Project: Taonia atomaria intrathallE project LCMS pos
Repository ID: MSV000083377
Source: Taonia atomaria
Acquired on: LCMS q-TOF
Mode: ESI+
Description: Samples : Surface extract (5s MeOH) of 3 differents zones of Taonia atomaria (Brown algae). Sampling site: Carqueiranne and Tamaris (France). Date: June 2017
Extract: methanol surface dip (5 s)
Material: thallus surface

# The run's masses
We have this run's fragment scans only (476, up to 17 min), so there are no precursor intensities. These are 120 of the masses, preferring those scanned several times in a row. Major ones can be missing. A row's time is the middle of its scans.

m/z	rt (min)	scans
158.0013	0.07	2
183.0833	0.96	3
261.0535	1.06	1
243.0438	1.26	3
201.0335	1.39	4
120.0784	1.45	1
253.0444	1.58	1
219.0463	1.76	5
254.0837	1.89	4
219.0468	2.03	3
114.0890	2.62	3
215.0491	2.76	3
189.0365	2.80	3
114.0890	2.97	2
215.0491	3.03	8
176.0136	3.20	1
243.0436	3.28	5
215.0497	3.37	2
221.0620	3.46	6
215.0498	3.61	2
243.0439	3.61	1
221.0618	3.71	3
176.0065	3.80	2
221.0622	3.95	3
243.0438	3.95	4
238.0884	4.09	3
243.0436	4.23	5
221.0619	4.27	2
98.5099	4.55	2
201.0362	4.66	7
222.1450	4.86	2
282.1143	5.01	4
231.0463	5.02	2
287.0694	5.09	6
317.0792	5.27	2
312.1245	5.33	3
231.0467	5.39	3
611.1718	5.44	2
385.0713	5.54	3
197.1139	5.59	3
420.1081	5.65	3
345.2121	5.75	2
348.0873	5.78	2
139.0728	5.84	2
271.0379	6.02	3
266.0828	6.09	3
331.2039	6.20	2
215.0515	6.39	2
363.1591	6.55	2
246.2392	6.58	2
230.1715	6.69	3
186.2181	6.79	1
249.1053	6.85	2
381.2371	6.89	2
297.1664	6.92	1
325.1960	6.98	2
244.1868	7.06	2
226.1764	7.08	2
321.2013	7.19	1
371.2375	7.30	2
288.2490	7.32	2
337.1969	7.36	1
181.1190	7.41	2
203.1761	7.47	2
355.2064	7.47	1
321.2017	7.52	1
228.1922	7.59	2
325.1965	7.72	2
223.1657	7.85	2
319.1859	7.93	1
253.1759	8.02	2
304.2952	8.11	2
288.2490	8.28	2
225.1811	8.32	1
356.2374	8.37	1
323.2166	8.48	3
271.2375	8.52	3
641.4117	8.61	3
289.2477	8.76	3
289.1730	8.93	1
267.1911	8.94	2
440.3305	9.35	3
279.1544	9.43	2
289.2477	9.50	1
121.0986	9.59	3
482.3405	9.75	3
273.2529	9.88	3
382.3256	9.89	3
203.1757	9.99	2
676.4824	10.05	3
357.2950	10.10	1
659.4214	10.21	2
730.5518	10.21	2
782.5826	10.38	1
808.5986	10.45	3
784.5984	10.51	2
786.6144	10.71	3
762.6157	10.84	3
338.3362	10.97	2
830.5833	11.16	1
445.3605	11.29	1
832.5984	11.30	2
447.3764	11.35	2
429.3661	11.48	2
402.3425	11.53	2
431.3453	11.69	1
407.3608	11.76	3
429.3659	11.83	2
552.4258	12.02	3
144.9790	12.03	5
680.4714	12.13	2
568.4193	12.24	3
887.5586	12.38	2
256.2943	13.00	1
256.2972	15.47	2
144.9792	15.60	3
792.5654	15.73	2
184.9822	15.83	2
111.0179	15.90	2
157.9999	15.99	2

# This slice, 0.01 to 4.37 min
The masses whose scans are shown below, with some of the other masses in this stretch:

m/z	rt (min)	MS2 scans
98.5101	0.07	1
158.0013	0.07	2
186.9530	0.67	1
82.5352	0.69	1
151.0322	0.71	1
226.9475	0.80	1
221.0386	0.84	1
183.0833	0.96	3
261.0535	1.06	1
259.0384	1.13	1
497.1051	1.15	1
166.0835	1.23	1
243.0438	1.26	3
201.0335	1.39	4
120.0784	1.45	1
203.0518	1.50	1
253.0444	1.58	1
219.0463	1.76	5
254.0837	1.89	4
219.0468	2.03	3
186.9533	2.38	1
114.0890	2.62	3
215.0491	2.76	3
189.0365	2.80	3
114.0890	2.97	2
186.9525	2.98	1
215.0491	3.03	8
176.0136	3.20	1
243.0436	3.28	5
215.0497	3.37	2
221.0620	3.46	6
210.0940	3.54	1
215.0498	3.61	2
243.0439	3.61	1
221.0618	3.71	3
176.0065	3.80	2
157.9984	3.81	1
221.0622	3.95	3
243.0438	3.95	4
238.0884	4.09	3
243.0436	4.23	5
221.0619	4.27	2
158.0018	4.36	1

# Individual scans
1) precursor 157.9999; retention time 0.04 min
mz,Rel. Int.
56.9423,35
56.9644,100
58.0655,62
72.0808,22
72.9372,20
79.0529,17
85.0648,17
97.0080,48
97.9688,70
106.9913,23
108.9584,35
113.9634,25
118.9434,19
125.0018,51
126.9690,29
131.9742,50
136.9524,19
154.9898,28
Reads as calcium adduct ion (CaC4H5N3Na+). (p = 0.57)

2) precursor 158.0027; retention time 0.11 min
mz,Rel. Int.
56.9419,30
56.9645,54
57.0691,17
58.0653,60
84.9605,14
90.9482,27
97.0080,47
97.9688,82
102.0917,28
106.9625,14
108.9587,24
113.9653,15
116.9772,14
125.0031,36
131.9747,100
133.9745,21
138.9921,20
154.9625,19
Reads as iron adduct ion (FeC5H10O2+). (p = 0.92)

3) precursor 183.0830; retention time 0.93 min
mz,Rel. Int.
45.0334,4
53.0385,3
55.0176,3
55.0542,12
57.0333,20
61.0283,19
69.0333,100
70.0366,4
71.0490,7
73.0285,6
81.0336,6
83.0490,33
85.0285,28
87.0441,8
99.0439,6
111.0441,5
[M+H]+ of C6H14O6; a weak lead is Mannitol, OCC(O)C(O)C(O)C(O)CO or something close to it. (p = 0.57). Class: Organooxygen compounds.
Fragment ions: m/z 111.0441 C6H7O2+; m/z 99.0439 C5H7O2+; m/z 87.0441 C4H7O2+; m/z 85.0285 C4H5O2+; m/z 83.0490 C5H7O+; m/z 81.0336 C5H5O+; m/z 73.0285 C3H5O2+; m/z 71.0490 C4H7O+; m/z 69.0333 C4H5O+; m/z 61.0283 C2H5O2+; m/z 57.0333 C3H5O+; m/z 55.0542 C4H7+

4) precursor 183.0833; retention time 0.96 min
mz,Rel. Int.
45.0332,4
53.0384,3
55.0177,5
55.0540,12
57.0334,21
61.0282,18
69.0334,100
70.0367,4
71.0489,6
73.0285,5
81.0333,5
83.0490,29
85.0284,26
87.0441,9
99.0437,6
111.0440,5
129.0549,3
[M+H]+ of C6H14O6; a weak lead is Mannitol, OCC(O)C(O)C(O)C(O)CO or something close to it. (p = 0.57).
Fragment ions: m/z 111.0440 C6H7O2+; m/z 99.0437 C5H7O2+; m/z 87.0441 C4H7O2+; m/z 85.0284 C4H5O2+; m/z 83.0490 C5H7O+; m/z 81.0333 C5H5O+; m/z 73.0285 C3H5O2+; m/z 71.0489 C4H7O+; m/z 69.0334 C4H5O+; m/z 61.0282 C2H5O2+; m/z 57.0334 C3H5O+; m/z 55.0540 C4H7+; m/z 55.0177 C3H3O+; m/z 45.0332 C2H5O+

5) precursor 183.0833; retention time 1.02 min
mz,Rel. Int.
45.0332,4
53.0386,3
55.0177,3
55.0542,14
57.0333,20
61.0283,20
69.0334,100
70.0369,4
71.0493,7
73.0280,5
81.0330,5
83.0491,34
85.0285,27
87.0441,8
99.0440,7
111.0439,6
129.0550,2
[M+H]+ of C6H14O6; a weak lead is Mannitol, OCC(O)C(O)C(O)C(O)CO or something close to it. (p = 0.57).
Fragment ions: m/z 111.0439 C6H7O2+; m/z 99.0440 C5H7O2+; m/z 87.0441 C4H7O2+; m/z 85.0285 C4H5O2+; m/z 83.0491 C5H7O+; m/z 81.0330 C5H5O+; m/z 73.0280 C3H5O2+; m/z 71.0493 C4H7O+; m/z 69.0334 C4H5O+; m/z 61.0283 C2H5O2+; m/z 57.0333 C3H5O+; m/z 55.0542 C4H7+

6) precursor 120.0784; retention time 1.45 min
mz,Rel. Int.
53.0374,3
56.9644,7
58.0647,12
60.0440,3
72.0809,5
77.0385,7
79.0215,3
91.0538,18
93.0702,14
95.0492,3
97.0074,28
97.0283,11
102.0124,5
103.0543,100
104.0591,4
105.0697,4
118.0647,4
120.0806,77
Ion formula probably C8H10N+. A better scan would help confirm this. (p = 0.73).
Fragment ions: m/z 120.0806 C8H10N+ (precursor); m/z 103.0543 C8H7+ (loss of NH3); m/z 93.0702 C7H9+ (loss of HCN); m/z 91.0538 C7H7+ (loss of CH3N); m/z 77.0385 C6H5+ (loss of C2H5N)

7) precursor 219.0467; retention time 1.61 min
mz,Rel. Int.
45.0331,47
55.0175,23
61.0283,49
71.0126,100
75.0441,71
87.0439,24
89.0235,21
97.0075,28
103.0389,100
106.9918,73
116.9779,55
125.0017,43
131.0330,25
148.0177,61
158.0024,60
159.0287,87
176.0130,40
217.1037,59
C8H11O7+; most likely C8H10O7 as [M+H]+. No structure assigned. A better scan would help confirm this. (p = 0.74).
Fragment ions: m/z 159.0287 C6H7O5+ (loss of C2H4O2); m/z 131.0330 C5H7O4+ (loss of C3H4O3); m/z 103.0389 C4H7O3+; m/z 89.0235 C3H5O3+; m/z 87.0439 C4H7O2+; m/z 75.0441 C3H7O2+; m/z 71.0126 C3H3O2+; m/z 61.0283 C2H5O2+; m/z 55.0175 C3H3O+; m/z 45.0331 C2H5O+

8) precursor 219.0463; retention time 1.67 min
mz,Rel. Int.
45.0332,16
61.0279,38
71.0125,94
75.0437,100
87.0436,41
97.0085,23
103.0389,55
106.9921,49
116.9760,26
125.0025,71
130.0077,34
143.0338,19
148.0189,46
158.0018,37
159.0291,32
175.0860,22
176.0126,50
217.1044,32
Ion formula C8H11O7+; adduct and structure open. A better scan would help confirm this. Much of the strong signal is not assigned to this ion.

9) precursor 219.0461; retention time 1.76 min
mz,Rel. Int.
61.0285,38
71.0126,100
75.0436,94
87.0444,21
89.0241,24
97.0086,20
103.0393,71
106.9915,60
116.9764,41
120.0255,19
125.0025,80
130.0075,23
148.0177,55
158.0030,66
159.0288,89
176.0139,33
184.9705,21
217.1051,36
Ion formula C8H11O7+; adduct and structure open. A better scan would help confirm this. Much of the strong signal is not assigned to this ion.

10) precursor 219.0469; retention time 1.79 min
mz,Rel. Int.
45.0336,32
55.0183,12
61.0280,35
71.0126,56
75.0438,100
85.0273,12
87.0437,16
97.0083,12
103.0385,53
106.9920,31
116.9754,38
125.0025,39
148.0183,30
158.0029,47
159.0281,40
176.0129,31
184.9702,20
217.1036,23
C8H11O7+; most likely C8H10O7 as [M+H]+. No structure assigned. A better scan would help confirm this. (p = 0.79).
Fragment ions: m/z 159.0281 C6H7O5+ (loss of C2H4O2); m/z 103.0385 C4H7O3+; m/z 87.0437 C4H7O2+; m/z 75.0438 C3H7O2+; m/z 71.0126 C3H3O2+; m/z 61.0280 C2H5O2+; m/z 55.0183 C3H3O+; m/z 45.0336 C2H5O+

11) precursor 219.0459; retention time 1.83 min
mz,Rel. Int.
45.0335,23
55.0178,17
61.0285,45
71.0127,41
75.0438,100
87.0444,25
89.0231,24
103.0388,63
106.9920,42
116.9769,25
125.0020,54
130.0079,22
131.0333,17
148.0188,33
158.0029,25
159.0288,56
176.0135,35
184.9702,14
Ion formula probably C8H11O7+. A better scan would help confirm this. (p = 0.80).
Fragment ions: m/z 159.0288 C6H7O5+ (loss of C2H4O2); m/z 131.0333 C5H7O4+ (loss of C3H4O3); m/z 103.0388 C4H7O3+; m/z 89.0231 C3H5O3+; m/z 87.0444 C4H7O2+; m/z 75.0438 C3H7O2+; m/z 71.0127 C3H3O2+; m/z 61.0285 C2H5O2+; m/z 55.0178 C3H3O+; m/z 45.0335 C2H5O+

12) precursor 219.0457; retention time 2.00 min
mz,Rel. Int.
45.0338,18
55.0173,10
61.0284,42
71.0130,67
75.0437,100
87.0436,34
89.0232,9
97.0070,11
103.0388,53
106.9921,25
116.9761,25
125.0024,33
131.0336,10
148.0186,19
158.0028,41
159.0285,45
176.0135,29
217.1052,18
C8H11O7+; most likely C8H10O7 as [M+H]+. No structure assigned. A better scan would help confirm this. (p = 0.70).
Fragment ions: m/z 159.0285 C6H7O5+ (loss of C2H4O2); m/z 131.0336 C5H7O4+ (loss of C3H4O3); m/z 103.0388 C4H7O3+; m/z 89.0232 C3H5O3+; m/z 87.0436 C4H7O2+; m/z 75.0437 C3H7O2+; m/z 71.0130 C3H3O2+; m/z 61.0284 C2H5O2+; m/z 55.0173 C3H3O+; m/z 45.0338 C2H5O+

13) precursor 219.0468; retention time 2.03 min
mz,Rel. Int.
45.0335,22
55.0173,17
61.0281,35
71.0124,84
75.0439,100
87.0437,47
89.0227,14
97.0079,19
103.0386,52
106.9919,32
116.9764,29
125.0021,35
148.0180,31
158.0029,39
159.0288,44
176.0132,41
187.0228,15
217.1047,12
Ion formula probably C8H11O7+. A better scan would help confirm this. (p = 0.82).
Fragment ions: m/z 187.0228 C7H7O6+ (loss of CH4O); m/z 159.0288 C6H7O5+ (loss of C2H4O2); m/z 103.0386 C4H7O3+; m/z 89.0227 C3H5O3+; m/z 87.0437 C4H7O2+; m/z 75.0439 C3H7O2+; m/z 71.0124 C3H3O2+; m/z 61.0281 C2H5O2+; m/z 55.0173 C3H3O+; m/z 45.0335 C2H5O+

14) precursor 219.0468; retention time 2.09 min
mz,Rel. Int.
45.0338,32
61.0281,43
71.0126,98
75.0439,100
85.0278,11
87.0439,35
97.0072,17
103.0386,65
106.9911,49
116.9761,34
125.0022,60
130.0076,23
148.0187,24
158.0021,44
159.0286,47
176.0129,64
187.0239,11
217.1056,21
C8H11O7+; most likely C8H10O7 as [M+H]+. No structure assigned. A better scan would help confirm this. (p = 0.77).
Fragment ions: m/z 187.0239 C7H7O6+ (loss of CH4O); m/z 159.0286 C6H7O5+ (loss of C2H4O2); m/z 103.0386 C4H7O3+; m/z 87.0439 C4H7O2+; m/z 85.0278 C4H5O2+; m/z 75.0439 C3H7O2+; m/z 71.0126 C3H3O2+; m/z 61.0281 C2H5O2+; m/z 45.0338 C2H5O+

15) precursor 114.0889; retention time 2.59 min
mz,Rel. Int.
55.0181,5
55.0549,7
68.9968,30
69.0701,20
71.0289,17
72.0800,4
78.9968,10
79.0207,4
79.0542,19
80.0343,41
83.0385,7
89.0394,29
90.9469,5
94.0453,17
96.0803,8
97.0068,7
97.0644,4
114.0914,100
Ion formula C6H12NO+; adduct and structure open. Much of the strong signal is not assigned to this ion.

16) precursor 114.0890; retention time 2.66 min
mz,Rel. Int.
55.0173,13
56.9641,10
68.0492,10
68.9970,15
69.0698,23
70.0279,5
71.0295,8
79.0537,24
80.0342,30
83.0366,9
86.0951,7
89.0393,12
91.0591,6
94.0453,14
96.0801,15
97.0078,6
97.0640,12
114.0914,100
Ion formula C6H12NO+; adduct and structure open.

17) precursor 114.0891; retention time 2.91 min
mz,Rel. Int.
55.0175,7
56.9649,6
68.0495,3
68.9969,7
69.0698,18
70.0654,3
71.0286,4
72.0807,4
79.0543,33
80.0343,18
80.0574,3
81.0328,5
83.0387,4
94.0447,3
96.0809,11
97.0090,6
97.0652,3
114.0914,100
Ion formula C6H12NO+; adduct and structure open. (p = 0.92).
Fragment ions: m/z 114.0914 C6H12NO+ (precursor); m/z 97.0652 C6H9O+ (loss of NH3); m/z 96.0809 C6H10N+ (loss of H2O); m/z 79.0543 C6H7+ (loss of H2O + NH3); m/z 72.0807 C4H10N+ (loss of C2H2O); m/z 70.0654 C4H8N+ (loss of C2H4O); m/z 69.0698 C5H9+ (loss of CH3NO); m/z 68.0495 C4H6N+ (loss of C2H6O); m/z 55.0175 C3H3O+ (loss of C3H9N)

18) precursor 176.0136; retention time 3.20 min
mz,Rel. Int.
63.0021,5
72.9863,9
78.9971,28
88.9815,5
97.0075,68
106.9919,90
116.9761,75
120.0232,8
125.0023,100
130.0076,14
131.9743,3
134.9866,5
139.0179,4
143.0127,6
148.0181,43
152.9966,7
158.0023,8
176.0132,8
Reads as calcium adduct ion (CaC8H8O2+). (p = 0.65)

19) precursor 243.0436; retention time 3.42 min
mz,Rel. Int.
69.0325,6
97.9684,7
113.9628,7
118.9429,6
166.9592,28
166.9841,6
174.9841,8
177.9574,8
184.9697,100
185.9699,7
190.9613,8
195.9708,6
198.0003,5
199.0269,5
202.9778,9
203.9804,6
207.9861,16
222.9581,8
Reads as inorganic or metal-containing ion. (p = 0.65)

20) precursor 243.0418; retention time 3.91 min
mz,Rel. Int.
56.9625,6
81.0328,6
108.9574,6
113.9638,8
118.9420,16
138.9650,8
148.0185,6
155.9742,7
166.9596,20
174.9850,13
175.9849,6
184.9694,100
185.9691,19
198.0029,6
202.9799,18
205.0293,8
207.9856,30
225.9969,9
Reads as inorganic or metal-containing ion. (p = 0.65)

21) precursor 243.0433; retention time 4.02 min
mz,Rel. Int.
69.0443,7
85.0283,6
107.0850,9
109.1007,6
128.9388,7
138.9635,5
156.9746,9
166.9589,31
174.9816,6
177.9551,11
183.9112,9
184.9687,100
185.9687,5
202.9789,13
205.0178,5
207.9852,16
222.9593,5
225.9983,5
Reads as inorganic or metal-containing ion. (p = 0.65)

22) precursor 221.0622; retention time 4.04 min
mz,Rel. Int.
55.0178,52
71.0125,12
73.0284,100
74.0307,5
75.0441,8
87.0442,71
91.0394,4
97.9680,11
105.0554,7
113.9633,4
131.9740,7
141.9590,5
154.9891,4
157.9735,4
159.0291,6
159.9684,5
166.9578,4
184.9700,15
C8H13O7+; most likely C8H12O7 as [M+H]+. No structure assigned. A better scan would help confirm this. (p = 0.82).
Fragment ions: m/z 159.0291 C6H7O5+ (loss of C2H6O2); m/z 105.0554 C4H9O3+; m/z 87.0442 C4H7O2+; m/z 75.0441 C3H7O2+; m/z 73.0284 C3H5O2+; m/z 71.0125 C3H3O2+; m/z 55.0178 C3H3O+

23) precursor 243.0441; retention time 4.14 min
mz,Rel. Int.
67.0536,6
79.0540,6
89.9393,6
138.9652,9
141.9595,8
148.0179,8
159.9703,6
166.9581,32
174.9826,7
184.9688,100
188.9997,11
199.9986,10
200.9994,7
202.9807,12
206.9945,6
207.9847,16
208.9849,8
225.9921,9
C8H12NaO7+; most likely C8H12O7 as [M+Na]+. No structure assigned. This ion alone may not settle the call. (p = 0.74).
Fragment ions: m/z 188.9997 C4H6NaO7+ (loss of C4H6); m/z 184.9688 C4H2NaO7+ (loss of C4H10); m/z 79.0540 C6H7+; m/z 67.0536 C5H7+

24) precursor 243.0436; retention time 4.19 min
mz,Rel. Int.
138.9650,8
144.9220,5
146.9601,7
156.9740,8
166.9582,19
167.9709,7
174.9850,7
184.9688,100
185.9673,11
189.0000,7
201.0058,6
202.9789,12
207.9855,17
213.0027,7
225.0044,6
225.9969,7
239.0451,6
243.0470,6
C8H12NaO7+; most likely C8H12O7 as [M+Na]+. No structure assigned. This ion alone may not settle the call. (p = 0.89).
Fragment ions: m/z 243.0470 C8H12NaO7+ (precursor); m/z 189.0000 C4H6NaO7+ (loss of C4H6); m/z 184.9688 C4H2NaO7+ (loss of C4H10); m/z 156.9740 C3H2NaO6+ (loss of C5H10O)

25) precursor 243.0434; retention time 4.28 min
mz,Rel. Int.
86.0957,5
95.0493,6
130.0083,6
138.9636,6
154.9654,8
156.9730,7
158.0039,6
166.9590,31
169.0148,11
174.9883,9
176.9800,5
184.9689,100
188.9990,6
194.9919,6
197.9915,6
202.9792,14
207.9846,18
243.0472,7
Ion formula probably C8H12NaO7+. This ion alone may not settle the call. (p = 0.69).
Fragment ions: m/z 243.0472 C8H12NaO7+ (precursor); m/z 184.9689 C4H2NaO7+ (loss of C4H10); m/z 138.9636 C3NaO5+; m/z 95.0493 C6H7O+

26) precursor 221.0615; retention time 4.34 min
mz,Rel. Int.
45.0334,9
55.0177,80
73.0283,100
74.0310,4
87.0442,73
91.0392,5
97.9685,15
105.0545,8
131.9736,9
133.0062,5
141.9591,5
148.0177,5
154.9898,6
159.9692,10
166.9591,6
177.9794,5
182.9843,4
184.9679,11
This mass peaks at the same time as that of scan 23, and together they fit one molecule, C8H12O7, as [M+Na]+ there and [M+H]+ here. That would make the ion C8H13O7+.
Fragment ions: m/z 105.0545 C4H9O3+; m/z 91.0392 C3H7O3+; m/z 87.0442 C4H7O2+; m/z 73.0283 C3H5O2+; m/z 55.0177 C3H3O+; m/z 45.0334 C2H5O+

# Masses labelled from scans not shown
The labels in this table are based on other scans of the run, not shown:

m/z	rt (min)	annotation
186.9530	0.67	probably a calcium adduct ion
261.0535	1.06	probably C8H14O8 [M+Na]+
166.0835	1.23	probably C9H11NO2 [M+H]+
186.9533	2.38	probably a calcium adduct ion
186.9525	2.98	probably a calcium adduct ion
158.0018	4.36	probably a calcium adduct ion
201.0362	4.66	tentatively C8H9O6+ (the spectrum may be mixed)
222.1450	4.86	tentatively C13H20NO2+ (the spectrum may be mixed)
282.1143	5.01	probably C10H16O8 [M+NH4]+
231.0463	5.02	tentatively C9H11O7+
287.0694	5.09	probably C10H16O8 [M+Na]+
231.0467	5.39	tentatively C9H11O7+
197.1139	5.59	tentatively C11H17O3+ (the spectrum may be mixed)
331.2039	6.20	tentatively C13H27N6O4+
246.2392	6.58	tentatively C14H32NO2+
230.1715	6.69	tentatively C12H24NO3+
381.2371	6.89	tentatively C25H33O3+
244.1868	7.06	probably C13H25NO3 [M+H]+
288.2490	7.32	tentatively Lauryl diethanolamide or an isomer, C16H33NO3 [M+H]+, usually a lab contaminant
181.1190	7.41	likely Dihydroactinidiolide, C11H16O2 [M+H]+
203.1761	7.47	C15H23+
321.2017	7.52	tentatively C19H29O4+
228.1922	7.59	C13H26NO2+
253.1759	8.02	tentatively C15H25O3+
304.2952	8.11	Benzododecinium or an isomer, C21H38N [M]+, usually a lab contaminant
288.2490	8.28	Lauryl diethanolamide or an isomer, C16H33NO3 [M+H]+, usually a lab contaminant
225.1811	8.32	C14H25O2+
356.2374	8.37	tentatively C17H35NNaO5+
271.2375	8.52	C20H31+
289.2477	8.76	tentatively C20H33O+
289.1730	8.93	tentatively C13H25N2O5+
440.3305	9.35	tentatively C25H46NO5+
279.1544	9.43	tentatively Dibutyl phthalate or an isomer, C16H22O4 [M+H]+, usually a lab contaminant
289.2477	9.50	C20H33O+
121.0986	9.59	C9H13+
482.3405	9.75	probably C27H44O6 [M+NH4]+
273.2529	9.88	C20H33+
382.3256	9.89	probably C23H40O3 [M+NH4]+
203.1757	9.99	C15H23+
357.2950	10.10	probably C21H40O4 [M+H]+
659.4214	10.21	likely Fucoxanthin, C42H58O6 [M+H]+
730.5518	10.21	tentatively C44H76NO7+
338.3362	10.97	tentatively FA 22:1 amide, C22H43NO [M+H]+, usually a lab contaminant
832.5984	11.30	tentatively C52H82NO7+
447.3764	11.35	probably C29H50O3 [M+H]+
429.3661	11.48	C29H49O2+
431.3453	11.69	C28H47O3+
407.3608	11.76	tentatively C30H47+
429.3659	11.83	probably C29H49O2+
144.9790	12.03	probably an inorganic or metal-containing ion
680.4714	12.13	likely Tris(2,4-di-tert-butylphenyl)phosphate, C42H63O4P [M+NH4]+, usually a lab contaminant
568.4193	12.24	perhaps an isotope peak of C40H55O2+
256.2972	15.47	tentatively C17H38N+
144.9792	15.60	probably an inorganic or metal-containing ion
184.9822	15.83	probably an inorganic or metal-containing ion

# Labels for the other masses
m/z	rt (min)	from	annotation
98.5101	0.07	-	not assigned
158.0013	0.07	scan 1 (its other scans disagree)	probably a calcium adduct ion
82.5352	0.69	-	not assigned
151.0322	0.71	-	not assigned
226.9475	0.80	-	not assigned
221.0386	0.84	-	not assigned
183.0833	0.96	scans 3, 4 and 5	tentatively Mannitol or an isomer, C6H14O6 [M+H]+
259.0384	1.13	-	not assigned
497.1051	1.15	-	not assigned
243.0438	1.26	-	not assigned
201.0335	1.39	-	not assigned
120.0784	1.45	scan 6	tentatively C8H10N+
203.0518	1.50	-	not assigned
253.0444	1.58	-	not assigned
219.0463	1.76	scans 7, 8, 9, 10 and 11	probably C8H10O7 [M+H]+
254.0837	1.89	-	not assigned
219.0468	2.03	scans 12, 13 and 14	probably C8H10O7 [M+H]+
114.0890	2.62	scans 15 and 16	probably C6H12NO+ (the spectrum may be mixed)
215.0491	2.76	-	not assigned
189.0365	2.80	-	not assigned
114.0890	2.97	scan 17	C6H12NO+
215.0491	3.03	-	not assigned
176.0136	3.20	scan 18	probably a calcium adduct ion
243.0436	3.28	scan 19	probably an inorganic or metal-containing ion
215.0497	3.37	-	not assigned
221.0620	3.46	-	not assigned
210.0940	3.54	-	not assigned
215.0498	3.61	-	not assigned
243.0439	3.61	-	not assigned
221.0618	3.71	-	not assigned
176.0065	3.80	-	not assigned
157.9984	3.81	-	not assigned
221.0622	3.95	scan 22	probably C8H12O7 [M+H]+
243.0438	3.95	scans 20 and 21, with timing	probably [M+Na]+ of the molecule that gives 221.0622 (C8H12O7)
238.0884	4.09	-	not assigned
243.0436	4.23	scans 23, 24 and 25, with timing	probably [M+Na]+ of the molecule that gives 221.0619 (C8H12O7)
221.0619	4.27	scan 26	probably C8H12O7 [M+H]+
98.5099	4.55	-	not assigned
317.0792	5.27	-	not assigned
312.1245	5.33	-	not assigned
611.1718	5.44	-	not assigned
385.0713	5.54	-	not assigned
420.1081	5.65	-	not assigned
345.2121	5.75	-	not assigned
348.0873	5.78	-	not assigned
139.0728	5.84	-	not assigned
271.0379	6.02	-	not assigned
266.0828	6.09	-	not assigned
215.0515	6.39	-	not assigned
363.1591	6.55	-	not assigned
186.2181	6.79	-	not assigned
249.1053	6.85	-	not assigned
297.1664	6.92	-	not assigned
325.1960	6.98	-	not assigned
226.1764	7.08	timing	probably [M+H-H2O]+ of the molecule that gives 244.1868 (C13H25NO3)
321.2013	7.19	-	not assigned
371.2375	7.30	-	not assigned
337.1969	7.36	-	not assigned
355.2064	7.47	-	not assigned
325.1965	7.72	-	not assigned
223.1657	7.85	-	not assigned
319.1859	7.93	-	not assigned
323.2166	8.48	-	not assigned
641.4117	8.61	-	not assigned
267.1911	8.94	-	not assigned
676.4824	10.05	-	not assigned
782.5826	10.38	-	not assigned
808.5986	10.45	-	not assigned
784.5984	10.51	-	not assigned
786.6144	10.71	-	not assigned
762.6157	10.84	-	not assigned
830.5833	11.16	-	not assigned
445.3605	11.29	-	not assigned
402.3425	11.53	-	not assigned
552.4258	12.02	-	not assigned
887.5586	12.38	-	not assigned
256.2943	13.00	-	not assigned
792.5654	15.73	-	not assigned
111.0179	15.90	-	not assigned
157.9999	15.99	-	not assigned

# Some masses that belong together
- At 3.95 min, 2 masses probably come from one molecule, C8H12O7: 221.0622 [M+H]+ and 243.0438 [M+Na]+.
- At 4.27 min, 2 masses probably come from one molecule, C8H12O7: 221.0619 [M+H]+ and 243.0436 [M+Na]+.
- At 7.06 min, 2 masses probably come from one molecule, C13H25NO3: 244.1868 [M+H]+ and 226.1764 [M+H-H2O]+.